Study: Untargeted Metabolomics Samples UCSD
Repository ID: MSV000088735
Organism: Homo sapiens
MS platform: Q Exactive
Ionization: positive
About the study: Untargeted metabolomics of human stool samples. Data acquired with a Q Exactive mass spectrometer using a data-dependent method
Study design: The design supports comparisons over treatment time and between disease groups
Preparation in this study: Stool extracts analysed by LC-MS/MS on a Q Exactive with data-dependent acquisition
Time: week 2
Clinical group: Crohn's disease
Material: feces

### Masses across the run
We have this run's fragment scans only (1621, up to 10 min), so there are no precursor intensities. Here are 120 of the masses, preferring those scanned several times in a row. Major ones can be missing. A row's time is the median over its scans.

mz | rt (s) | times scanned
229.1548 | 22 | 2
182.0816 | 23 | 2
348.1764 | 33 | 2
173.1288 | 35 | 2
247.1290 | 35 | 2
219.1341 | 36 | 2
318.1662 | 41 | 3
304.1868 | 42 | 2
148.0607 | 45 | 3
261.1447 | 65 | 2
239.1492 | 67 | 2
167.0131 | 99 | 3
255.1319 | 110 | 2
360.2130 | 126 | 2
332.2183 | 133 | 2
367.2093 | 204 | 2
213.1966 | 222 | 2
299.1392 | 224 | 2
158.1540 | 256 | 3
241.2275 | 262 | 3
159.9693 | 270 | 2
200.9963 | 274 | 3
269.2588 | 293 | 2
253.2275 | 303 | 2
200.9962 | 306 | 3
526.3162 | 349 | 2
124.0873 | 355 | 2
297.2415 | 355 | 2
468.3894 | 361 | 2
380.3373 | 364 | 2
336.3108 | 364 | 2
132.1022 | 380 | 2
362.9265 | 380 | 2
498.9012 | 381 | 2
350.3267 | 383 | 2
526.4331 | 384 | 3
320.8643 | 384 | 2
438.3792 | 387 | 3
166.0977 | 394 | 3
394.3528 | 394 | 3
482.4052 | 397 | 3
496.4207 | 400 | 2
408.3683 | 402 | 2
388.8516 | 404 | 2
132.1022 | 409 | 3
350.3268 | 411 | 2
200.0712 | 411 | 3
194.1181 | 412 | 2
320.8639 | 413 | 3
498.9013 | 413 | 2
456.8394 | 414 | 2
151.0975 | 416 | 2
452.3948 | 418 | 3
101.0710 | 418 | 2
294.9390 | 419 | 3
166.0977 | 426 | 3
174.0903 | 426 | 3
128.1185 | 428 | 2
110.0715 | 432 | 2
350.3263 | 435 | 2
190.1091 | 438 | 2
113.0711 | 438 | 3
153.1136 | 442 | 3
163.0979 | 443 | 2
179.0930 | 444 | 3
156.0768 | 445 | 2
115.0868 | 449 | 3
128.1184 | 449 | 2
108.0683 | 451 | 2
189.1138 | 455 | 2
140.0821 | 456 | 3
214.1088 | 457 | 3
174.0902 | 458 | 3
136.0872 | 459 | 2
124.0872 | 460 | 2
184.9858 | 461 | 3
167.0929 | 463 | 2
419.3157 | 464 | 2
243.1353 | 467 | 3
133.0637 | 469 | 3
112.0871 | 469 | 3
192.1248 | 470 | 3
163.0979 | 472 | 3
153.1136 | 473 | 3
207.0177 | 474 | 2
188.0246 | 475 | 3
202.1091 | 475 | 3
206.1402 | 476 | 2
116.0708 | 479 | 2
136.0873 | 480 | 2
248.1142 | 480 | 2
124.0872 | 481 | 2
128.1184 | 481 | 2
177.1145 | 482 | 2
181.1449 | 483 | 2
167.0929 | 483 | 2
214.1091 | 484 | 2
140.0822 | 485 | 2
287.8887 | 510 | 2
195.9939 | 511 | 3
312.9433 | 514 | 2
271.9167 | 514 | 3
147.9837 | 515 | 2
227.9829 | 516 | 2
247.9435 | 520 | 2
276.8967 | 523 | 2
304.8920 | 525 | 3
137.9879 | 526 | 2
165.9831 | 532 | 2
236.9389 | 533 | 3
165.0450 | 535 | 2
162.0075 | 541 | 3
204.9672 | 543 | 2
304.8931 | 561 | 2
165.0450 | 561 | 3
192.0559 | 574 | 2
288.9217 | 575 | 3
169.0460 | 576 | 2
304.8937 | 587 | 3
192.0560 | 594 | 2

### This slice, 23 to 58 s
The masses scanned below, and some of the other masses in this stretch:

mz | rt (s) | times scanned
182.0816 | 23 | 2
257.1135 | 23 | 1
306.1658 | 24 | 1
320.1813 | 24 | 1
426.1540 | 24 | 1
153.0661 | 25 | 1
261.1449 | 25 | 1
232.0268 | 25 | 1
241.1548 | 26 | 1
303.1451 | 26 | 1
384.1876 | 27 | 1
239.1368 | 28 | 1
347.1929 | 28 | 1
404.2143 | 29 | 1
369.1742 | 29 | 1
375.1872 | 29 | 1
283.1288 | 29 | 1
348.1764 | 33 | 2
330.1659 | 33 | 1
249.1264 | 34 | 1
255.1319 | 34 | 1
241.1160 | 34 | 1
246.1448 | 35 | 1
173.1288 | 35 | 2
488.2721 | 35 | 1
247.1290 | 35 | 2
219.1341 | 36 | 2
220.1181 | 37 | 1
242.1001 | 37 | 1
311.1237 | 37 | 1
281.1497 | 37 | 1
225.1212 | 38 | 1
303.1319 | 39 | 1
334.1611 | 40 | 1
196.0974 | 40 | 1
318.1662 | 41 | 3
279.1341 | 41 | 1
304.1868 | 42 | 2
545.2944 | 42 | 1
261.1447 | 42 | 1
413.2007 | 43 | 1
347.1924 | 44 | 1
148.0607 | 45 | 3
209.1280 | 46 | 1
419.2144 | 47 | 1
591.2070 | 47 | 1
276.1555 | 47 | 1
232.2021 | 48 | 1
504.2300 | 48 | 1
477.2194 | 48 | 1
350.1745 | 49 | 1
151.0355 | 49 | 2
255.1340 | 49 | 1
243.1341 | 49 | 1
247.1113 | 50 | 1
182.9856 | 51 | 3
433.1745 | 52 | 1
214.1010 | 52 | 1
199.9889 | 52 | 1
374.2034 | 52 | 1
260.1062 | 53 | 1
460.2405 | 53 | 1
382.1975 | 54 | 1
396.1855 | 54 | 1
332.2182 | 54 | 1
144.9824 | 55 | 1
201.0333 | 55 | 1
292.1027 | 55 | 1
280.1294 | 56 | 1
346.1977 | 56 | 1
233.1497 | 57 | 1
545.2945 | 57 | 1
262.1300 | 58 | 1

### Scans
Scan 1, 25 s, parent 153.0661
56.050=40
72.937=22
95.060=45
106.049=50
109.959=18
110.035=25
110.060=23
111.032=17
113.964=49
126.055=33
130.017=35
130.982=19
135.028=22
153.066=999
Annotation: Ion C7H9N2O2+, likely [M+H]+ of C7H8N2O2; structure open.

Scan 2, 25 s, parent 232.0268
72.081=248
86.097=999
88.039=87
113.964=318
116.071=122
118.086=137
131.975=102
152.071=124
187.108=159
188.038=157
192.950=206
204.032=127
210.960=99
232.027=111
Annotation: Mass differences fit CO to 204.032, CO2 to 188.038, SO3 to 152.071. Fragments with one fitting formula: 152.071 C8H10NO2+, 88.039 C3H6NO2+.

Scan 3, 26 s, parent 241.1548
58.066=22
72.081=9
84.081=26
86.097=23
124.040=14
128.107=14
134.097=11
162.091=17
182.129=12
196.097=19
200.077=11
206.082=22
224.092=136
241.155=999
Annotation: Best ion formula, uncertain: C12H21N2O3+. A better scan would help confirm this.

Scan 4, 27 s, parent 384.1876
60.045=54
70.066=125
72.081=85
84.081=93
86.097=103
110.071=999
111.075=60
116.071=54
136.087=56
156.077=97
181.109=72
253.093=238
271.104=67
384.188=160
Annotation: Ion C16H26N5O6+, likely [M+H]+ of C16H25N5O6; structure open. (p = 0.92).
Peak assignments:
  384.188 precursor
  271.104 C10H15N4O5+
  253.093 C10H13N4O4+
  181.109 C8H13N4O+
  156.077 C6H10N3O2+
  136.087 C7H10N3+
  116.071 C5H10NO2+
  110.071 C5H8N3+
  86.097 C5H12N+
  84.081 C5H10N+
  72.081 C4H10N+
  70.066 C4H8N+
  60.045 C2H6NO+
Chance of each structure for C16H25N5O6 [M+H]+:
  CC(C)CC(NC(=O)C(CC(=O)O)NC(=O)C(N)Cc1cnc[nH]1)C(=O)O (0.07)
  CCC(C)C(NC(=O)C(CC(=O)O)NC(=O)C(N)Cc1cnc[nH]1)C(=O)O (0.06)
  something else (0.87)

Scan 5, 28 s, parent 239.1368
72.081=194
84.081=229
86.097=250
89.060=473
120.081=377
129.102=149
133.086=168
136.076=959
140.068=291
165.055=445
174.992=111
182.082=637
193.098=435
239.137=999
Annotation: Best ion formula, uncertain: C10H20N2NaO3+. (p = 0.77). Class: Carboxylic acids and derivatives.
Peak assignments:
  239.137 precursor
  140.068 C5H11NNaO2+
  136.076 C8H10NO+
  133.086 C6H13O3+
  129.102 C6H13N2O+
  120.081 C8H10N+
  89.060 C4H9O2+
  86.097 C5H12N+
  84.081 C5H10N+
  72.081 C4H10N+

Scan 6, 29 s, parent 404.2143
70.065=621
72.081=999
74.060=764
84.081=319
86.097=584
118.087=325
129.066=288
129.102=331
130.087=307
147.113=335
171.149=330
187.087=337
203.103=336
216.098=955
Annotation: Ion C16H30N5O7+, likely [M+H]+ of C16H29N5O7; structure open. (p = 0.91). Class: Polypeptides. A better scan would help confirm this.
Peak assignments:
  216.098 C8H14N3O4+
  203.103 C8H15N2O4+
  187.087 C11H11N2O+
  171.149 C9H19N2O+
  147.113 C6H15N2O2+
  130.087 C6H12NO2+
  129.102 C6H13N2O+
  129.066 C5H9N2O2+
  118.087 C5H12NO2+
  86.097 C5H12N+
  84.081 C5H10N+
  74.060 C3H8NO+
  72.081 C4H10N+
  70.065 C4H8N+
Chance of each structure for C16H29N5O7 [M+H]+:
  CCC(C)C(NC(=O)C(N)CC(=O)O)C(=O)NC(CCCNC(N)=O)C(=O)O (in silico) (0.10)
  CC(C)CC(NC(=O)C(N)CC(=O)O)C(=O)NC(CCCNC(N)=O)C(=O)O (in silico) (0.03)
  something else (0.87)

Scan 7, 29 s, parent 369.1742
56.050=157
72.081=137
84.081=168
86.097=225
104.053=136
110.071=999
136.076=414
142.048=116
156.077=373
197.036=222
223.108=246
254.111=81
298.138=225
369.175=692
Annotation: Fragments with one fitting formula: 156.077 C6H10N3O2+, 136.076 C8H10NO+, 110.071 C5H8N3+, 86.097 C5H12N+, 84.081 C5H10N+, 72.081 C4H10N+, 56.050 C3H6N+. Possible markers: 136.076 (tyrosine immonium), 110.071 (histidine immonium), 86.097 (leucine or isoleucine immonium).

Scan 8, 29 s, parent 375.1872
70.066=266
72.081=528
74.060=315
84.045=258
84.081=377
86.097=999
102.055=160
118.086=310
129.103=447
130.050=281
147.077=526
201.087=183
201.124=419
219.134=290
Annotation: Ion C15H27N4O7+, likely [M+H]+ of C15H26N4O7; structure open. (p = 0.81).
Peak assignments:
  219.134 C9H19N2O4+
  201.124 C9H17N2O3+
  201.087 C8H13N2O4+
  147.077 C5H11N2O3+
  130.050 C5H8NO3+
  129.103 C6H13N2O+
  118.086 C5H12NO2+
  102.055 C4H8NO2+
  86.097 C5H12N+
  84.081 C5H10N+
  84.045 C4H6NO+
  74.060 C3H8NO+
  72.081 C4H10N+
  70.066 C4H8N+

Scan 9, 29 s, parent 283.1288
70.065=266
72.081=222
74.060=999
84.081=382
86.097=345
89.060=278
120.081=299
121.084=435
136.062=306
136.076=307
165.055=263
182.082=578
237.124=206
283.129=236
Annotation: [M+H]+ of C13H18N2O5; probably Thr-Tyr, CC(O)C(N)C(=O)NC(Cc1ccc(O)cc1)C(=O)O or a near isomer. (p = 0.74). Class: Carboxylic acids and derivatives.
Peak assignments:
  283.129 precursor
  237.124 C12H17N2O3+
  182.082 C9H12NO3+
  165.055 C9H9O3+
  136.076 C8H10NO+
  120.081 C8H10N+
  89.060 C4H9O2+
  86.097 C5H12N+
  84.081 C5H10N+
  74.060 C3H8NO+
  72.081 C4H10N+
  70.065 C4H8N+

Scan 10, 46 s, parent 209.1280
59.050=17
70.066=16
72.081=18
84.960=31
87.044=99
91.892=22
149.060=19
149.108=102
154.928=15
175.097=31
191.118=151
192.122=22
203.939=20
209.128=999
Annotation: The ion is C11H17N2O2+. A better scan would help confirm this. (p = 0.94).
Peak assignments:
  209.128 precursor
  191.118 C11H15N2O+
  149.108 C9H13N2+
  149.060 C9H9O2+
  87.044 C4H7O2+
  72.081 C4H10N+
  70.066 C4H8N+
  59.050 C3H7O+

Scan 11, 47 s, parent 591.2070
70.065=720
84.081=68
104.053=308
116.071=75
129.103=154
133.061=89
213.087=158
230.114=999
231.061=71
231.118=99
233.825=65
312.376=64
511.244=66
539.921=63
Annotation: Ion C22H35N6O11S+, likely [M+H]+ of C22H34N6O11S; structure open. (p = 0.96). Class: Polypeptides.
Peak assignments:
  231.061 C8H11N2O6+
  230.114 C9H16N3O4+
  213.087 C9H13N2O4+
  133.061 C4H9N2O3+
  129.103 C6H13N2O+
  116.071 C5H10NO2+
  104.053 C4H10NS+
  84.081 C5H10N+
  70.065 C4H8N+
Chance of each structure for C22H34N6O11S [M+H]+:
  CSCCC(NC(=O)C(CC(=O)O)NC(=O)C(N)CC(=O)O)C(=O)N1CCCC1C(=O)NC(CC(N)=O)C(=O)O (in silico) (0.19)
  something else (0.81)

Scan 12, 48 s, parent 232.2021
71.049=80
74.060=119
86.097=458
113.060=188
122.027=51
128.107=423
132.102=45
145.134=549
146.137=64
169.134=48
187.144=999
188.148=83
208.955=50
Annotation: Ion C11H26N3O2+, likely [M+NH4]+ of C11H22N2O2; structure open. (p = 0.87). Class: Carboxylic acids and derivatives.
Peak assignments:
  187.144 C9H19N2O2+
  169.134 C9H17N2O+
  145.134 C7H17N2O+
  132.102 C6H14NO2+
  128.107 C7H14NO+
  113.060 C6H9O2+
  86.097 C5H12N+
  74.060 C3H8NO+
  71.049 C4H7O+

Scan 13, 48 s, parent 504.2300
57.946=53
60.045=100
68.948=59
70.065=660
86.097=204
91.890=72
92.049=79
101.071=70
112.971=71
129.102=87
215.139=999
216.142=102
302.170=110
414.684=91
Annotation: Ion C20H34N5O10+, likely [M+H]+ of C20H33N5O10; structure open. (p = 0.95).
Peak assignments:
  215.139 C10H19N2O3+
  129.102 C6H13N2O+
  101.071 C4H9N2O+
  92.049 C6H6N+
  86.097 C5H12N+
  70.065 C4H8N+
  60.045 C2H6NO+
Chance of each structure for C20H33N5O10 [M+H]+:
  CC(C)C(NC(=O)C1CCCN1C(=O)C(CO)NC(=O)C(CC(=O)O)NC(=O)C(N)CO)C(=O)O (in silico) (0.19)
  something else (0.81)

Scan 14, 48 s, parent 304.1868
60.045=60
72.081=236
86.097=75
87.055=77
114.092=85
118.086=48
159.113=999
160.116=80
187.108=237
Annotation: Tentatively Ser-Val-Val, CC(C)C(NC(=O)C(NC(=O)C(N)CO)C(C)C)C(=O)O or a related isomer (C13H25N3O5, [M+H]+). (p = 0.66). Class: Polypeptides.
Peak assignments:
  187.108 C8H15N2O3+
  159.113 C7H15N2O2+
  118.086 C5H12NO2+
  114.092 C6H12NO+
  87.055 C3H7N2O+
  86.097 C5H12N+
  72.081 C4H10N+
  60.045 C2H6NO+

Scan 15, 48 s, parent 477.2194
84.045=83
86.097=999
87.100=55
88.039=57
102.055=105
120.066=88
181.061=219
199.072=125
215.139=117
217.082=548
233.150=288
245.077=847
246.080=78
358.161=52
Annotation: Ion C19H33N4O10+, likely [M+H]+ of C19H32N4O10; structure open. (p = 1.00). Class: Polypeptides.
Peak assignments:
  358.161 C15H24N3O7+
  245.077 C9H13N2O6+
  233.150 C10H21N2O4+
  217.082 C8H13N2O5+
  215.139 C10H19N2O3+
  199.072 C8H11N2O4+
  181.061 C8H9N2O3+
  120.066 C4H10NO3+
  102.055 C4H8NO2+
  88.039 C3H6NO2+
  86.097 C5H12N+
  84.045 C4H6NO+

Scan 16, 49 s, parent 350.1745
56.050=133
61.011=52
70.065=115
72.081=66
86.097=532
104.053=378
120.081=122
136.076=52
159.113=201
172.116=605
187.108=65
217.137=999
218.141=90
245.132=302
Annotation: Tentatively Met-Leu-Ser, CSCCC(N)C(=O)NC(CC(C)C)C(=O)NC(CO)C(=O)O or a related isomer (C14H27N3O5S, [M+H]+). (p = 0.51). Class: Polypeptides.
Peak assignments:
  245.132 C11H21N2O2S+
  217.137 C10H21N2OS+
  187.108 C8H15N2O3+
  172.116 C9H18NS+
  159.113 C7H15N2O2+
  136.076 C8H10NO+
  120.081 C8H10N+
  104.053 C4H10NS+
  86.097 C5H12N+
  72.081 C4H10N+
  70.065 C4H8N+
  61.011 C2H5S+
  56.050 C3H6N+
Chance of each structure for C14H27N3O5S [M+H]+:
  Met-Leu-Ser, CSCCC(N)C(=O)NC(CC(C)C)C(=O)NC(CO)C(=O)O (0.08)
  Met-Ile-Ser, CCC(C)C(NC(=O)C(N)CCSC)C(=O)NC(CO)C(=O)O (0.04)
  something else (0.88)

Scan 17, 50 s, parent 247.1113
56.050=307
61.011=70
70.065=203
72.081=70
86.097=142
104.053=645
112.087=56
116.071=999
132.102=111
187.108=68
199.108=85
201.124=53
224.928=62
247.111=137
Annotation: [M+H]+ of C10H18N2O3S; probably Methionylproline, CSCCC(N)C(=O)N1CCCC1C(=O)O or a near isomer. (p = 0.75). Class: Carboxylic acids and derivatives.
Peak assignments:
  247.111 precursor
  201.124 C9H17N2O3+
  199.108 C9H15N2O3+
  187.108 C8H15N2O3+
  132.102 C6H14NO2+
  116.071 C5H10NO2+
  104.053 C4H10NS+
  86.097 C5H12N+
  72.081 C4H10N+
  70.065 C4H8N+
  61.011 C2H5S+
  56.050 C3H6N+

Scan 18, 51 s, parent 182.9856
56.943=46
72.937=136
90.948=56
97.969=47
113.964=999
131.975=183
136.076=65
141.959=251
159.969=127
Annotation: Reads as inorganic or metal-containing ion. (p = 0.80)

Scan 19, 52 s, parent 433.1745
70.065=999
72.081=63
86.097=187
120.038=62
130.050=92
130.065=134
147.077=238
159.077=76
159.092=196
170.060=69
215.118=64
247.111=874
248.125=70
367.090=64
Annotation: Fragments with one fitting formula: 159.092 C10H11N2+, 159.077 C6H11N2O3+, 147.077 C5H11N2O3+, 130.065 C9H8N+, 130.050 C5H8NO3+, 86.097 C5H12N+, 72.081 C4H10N+, 70.065 C4H8N+. Possible markers: 159.092 (tryptophan immonium), 86.097 (leucine or isoleucine immonium), 70.065 (proline immonium).

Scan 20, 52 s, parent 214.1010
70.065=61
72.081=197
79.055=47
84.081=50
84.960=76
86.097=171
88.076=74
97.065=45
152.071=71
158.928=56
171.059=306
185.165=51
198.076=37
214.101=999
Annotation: Fragments with one fitting formula: 97.065 C6H9O+, 88.076 C4H10NO+, 86.097 C5H12N+, 84.081 C5H10N+, 79.055 C6H7+, 72.081 C4H10N+, 70.065 C4H8N+. Possible markers: 86.097 (leucine or isoleucine immonium), 84.081 (lysine or pipecolate immonium), 70.065 (proline immonium). Formula candidates: C9H16N3OS+, score 0.28.

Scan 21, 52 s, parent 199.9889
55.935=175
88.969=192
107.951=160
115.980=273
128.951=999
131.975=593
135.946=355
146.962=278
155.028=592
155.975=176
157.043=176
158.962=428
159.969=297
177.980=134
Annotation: Reads as inorganic or metal-containing ion. (p = 0.80)

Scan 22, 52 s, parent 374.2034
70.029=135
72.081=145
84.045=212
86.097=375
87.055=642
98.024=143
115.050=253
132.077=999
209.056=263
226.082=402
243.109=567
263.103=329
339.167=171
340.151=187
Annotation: Tentatively Asn-Gln-Ile, CCC(C)C(NC(=O)C(CCC(N)=O)NC(=O)C(N)CC(N)=O)C(=O)O or a related isomer (C15H27N5O6, [M+H]+). (p = 0.51). Class: Polypeptides.
Peak assignments:
  339.167 C15H23N4O5+
  263.103 C13H15N2O4+
  243.109 C9H15N4O4+
  226.082 C9H12N3O4+
  132.077 C4H10N3O2+
  115.050 C4H7N2O2+
  98.024 C4H4NO2+
  87.055 C3H7N2O+
  86.097 C5H12N+
  84.045 C4H6NO+
  72.081 C4H10N+
  70.029 C3H4NO+
Chance of each structure for C15H27N5O6 [M+H]+:
  Asn-Gln-Ile, CCC(C)C(NC(=O)C(CCC(N)=O)NC(=O)C(N)CC(N)=O)C(=O)O (0.20)
  Asn-Gln-Leu, CC(C)CC(NC(=O)C(CCC(N)=O)NC(=O)C(N)CC(N)=O)C(=O)O (0.11)
  something else (0.69)

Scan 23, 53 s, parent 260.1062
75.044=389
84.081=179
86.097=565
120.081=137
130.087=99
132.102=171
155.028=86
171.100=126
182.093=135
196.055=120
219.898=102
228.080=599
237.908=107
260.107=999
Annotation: Mass differences fit CH4O to 228.080. Fragments with one fitting formula: 132.102 C6H14NO2+, 130.087 C6H12NO2+, 120.081 C8H10N+, 86.097 C5H12N+, 84.081 C5H10N+, 75.044 C3H7O2+. Possible markers: 120.081 (phenylalanine immonium), 86.097 (leucine or isoleucine immonium), 84.081 (lysine or pipecolate immonium). Formula candidates: C10H18N3O3S+, score 0.38.

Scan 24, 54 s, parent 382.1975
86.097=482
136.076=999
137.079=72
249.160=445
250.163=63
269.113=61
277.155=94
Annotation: Ion C18H28N3O6+, likely [M+H]+ of C18H27N3O6; structure open. (p = 1.00). Class: Polypeptides.
Peak assignments:
  277.155 C15H21N2O3+
  269.113 C12H17N2O5+
  249.160 C14H21N2O2+
  136.076 C8H10NO+
  86.097 C5H12N+

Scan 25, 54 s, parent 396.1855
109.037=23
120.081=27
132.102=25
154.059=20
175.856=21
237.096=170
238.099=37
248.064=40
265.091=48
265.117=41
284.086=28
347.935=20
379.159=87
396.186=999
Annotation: Elutes with scan 22, and the two masses fit one molecule, C15H27N5O6, as [M+H]+ there and [M+Na]+ here. The ion is then C15H27N5NaO6+.
Peak assignments:
  396.186 precursor
  379.159 C15H24N4NaO6+
  284.086 C9H15N3NaO6+
  265.117 C11H18N2NaO4+
  265.091 C9H14N4NaO4+
  248.064 C9H11N3NaO4+
  237.096 C8H14N4NaO3+
  154.059 C4H9N3NaO2+
  132.102 C6H14NO2+
  120.081 C8H10N+
  109.037 C3H6N2NaO+

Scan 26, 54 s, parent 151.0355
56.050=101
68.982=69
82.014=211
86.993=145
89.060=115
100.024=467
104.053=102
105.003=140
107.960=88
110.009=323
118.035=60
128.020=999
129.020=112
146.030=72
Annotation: Probably not a sample metabolite as such: magnesium adduct ion, MgC5H7N2O2+. (p = 0.79)

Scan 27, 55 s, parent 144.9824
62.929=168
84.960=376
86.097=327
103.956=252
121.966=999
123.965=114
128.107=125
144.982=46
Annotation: Probably not a sample metabolite as such: iron adduct ion, FeC3H7NO2+. A better scan would help confirm this. (p = 0.95)

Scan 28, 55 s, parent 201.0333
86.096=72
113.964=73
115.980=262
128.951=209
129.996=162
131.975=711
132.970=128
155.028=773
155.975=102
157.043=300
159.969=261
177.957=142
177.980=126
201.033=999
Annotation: Reads as inorganic or metal-containing ion. A better scan would help confirm this. (p = 0.78)

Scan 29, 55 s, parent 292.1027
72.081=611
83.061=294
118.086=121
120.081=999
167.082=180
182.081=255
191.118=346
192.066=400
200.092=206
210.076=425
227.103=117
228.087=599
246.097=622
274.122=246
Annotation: Ion C11H18NO8+, likely [M+H]+ of C11H17NO8; structure open. (p = 0.98). Class: Carboxylic acids and derivatives.
Peak assignments:
  246.097 C10H16NO6+
  228.087 C10H14NO5+
  210.076 C10H12NO4+
  200.092 C9H14NO4+
  192.066 C10H10NO3+
  182.081 C9H12NO3+
  120.081 C8H10N+
  118.086 C5H12NO2+
  72.081 C4H10N+

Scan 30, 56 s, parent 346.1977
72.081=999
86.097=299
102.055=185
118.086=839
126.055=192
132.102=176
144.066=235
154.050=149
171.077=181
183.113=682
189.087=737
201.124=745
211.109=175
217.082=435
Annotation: Tentatively Glu-Val-Val, CC(C)C(NC(=O)C(NC(=O)C(N)CCC(=O)O)C(C)C)C(=O)O or a related isomer (C15H27N3O6, [M+H]+). (p = 0.59). Class: Polypeptides.
Peak assignments:
  217.082 C8H13N2O5+
  211.109 C10H15N2O3+
  201.124 C9H17N2O3+
  189.087 C7H13N2O4+
  183.113 C9H15N2O2+
  171.077 C7H11N2O3+
  154.050 C7H8NO3+
  144.066 C6H10NO3+
  132.102 C6H14NO2+
  126.055 C6H8NO2+
  118.086 C5H12NO2+
  102.055 C4H8NO2+
  86.097 C5H12N+
  72.081 C4H10N+

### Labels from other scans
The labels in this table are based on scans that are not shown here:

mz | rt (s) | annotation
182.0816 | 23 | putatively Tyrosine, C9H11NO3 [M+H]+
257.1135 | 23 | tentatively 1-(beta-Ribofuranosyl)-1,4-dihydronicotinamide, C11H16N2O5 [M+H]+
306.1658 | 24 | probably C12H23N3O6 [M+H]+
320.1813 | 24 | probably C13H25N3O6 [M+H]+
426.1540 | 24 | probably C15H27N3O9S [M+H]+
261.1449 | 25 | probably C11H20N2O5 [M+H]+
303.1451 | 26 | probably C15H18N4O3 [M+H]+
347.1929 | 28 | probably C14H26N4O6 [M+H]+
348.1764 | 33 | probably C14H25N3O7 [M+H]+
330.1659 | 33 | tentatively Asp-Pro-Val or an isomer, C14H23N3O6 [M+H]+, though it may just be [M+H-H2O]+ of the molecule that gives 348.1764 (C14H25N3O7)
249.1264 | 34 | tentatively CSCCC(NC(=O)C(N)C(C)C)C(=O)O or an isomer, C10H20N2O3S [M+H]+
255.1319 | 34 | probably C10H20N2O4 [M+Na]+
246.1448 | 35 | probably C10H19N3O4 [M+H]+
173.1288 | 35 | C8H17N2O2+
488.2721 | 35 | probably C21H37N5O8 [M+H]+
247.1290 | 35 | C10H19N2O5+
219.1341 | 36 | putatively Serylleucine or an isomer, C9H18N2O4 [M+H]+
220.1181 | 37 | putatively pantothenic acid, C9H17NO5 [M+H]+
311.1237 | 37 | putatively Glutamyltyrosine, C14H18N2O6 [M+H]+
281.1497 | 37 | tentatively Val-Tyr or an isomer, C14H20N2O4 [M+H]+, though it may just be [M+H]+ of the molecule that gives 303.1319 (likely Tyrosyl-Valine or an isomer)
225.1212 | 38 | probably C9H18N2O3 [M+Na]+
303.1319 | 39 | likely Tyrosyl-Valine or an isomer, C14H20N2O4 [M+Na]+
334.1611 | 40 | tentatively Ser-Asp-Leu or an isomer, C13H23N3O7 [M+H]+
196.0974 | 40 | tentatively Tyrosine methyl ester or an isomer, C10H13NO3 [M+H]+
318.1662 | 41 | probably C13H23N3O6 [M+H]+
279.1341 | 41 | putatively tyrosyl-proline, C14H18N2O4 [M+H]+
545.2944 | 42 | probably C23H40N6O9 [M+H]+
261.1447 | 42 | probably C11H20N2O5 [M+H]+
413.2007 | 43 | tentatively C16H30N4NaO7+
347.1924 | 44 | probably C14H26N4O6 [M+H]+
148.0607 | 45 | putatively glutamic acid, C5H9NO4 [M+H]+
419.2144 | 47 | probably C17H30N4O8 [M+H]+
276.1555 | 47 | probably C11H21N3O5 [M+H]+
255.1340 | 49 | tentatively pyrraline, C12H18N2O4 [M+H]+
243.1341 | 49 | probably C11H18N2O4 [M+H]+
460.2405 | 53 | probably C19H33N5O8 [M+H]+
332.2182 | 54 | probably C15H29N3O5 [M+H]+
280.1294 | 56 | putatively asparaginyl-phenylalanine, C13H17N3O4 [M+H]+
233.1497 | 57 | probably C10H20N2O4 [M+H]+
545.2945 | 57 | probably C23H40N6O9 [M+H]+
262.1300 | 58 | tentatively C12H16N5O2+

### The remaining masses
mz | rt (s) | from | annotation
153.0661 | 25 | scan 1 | probably C7H8N2O2 [M+H]+
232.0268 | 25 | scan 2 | unknown
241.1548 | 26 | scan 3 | tentatively C12H21N2O3+
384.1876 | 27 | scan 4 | probably C16H25N5O6 [M+H]+
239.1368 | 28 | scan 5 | tentatively C10H20N2NaO3+
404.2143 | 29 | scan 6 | probably C16H29N5O7 [M+H]+
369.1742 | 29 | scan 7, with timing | probably [M+Na]+ of the molecule that gives 347.1929 (C14H26N4O6)
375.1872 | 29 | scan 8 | probably C15H26N4O7 [M+H]+
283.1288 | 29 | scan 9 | likely Thr-Tyr or an isomer, C13H18N2O5 [M+H]+
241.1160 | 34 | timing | probably [M+Na]+ of the molecule that gives 219.1341 (putatively Serylleucine or an isomer)
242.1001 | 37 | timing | probably [M+Na]+ of the molecule that gives 220.1181 (putatively pantothenic acid)
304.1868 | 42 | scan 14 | tentatively Ser-Val-Val or an isomer, C13H25N3O5 [M+H]+
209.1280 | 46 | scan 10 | probably C11H17N2O2+
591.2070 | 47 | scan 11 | probably C22H34N6O11S [M+H]+
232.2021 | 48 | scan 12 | probably C11H22N2O2 [M+NH4]+
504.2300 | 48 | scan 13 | probably C20H33N5O10 [M+H]+
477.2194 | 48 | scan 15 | probably C19H32N4O10 [M+H]+
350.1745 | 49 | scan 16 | tentatively Met-Leu-Ser or an isomer, C14H27N3O5S [M+H]+
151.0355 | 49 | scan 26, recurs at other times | probably a magnesium adduct ion (perhaps background, or a peak's tail)
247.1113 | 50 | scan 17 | likely Methionylproline or an isomer, C10H18N2O3S [M+H]+
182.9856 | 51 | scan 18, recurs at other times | probably an inorganic or metal-containing ion (perhaps background, or a peak's tail)
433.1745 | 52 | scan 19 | unknown
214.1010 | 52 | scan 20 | unknown
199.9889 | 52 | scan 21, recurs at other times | probably an inorganic or metal-containing ion (perhaps background, or a peak's tail)
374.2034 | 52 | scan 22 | tentatively Asn-Gln-Ile or an isomer, C15H27N5O6 [M+H]+
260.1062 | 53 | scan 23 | unknown
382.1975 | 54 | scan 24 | probably C18H27N3O6 [M+H]+
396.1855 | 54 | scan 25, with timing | probably [M+Na]+ of the molecule that gives 374.2034 (tentatively Asn-Gln-Ile or an isomer)
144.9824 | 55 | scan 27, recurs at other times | probably an iron adduct ion (perhaps background, or a peak's tail)
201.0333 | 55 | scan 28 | probably an inorganic or metal-containing ion
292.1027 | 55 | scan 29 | probably C11H17NO8 [M+H]+
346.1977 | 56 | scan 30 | tentatively Glu-Val-Val or an isomer, C15H27N3O6 [M+H]+

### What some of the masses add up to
- At 28 s, 2 masses probably come from one molecule, C14H26N4O6: 347.1929 [M+H]+ and 369.1742 [M+Na]+.
- At 36 s, 2 masses probably come from one molecule, putatively Serylleucine or an isomer (C9H18N2O4): 219.1341 [M+H]+ and 241.1160 [M+Na]+.
- At 37 s, 2 masses probably come from one molecule, putatively pantothenic acid (C9H17NO5): 220.1181 [M+H]+ and 242.1001 [M+Na]+.
- At 52 s, 2 masses probably come from one molecule, tentatively Asn-Gln-Ile or an isomer (C15H27N5O6): 374.2034 [M+H]+ and 396.1855 [M+Na]+.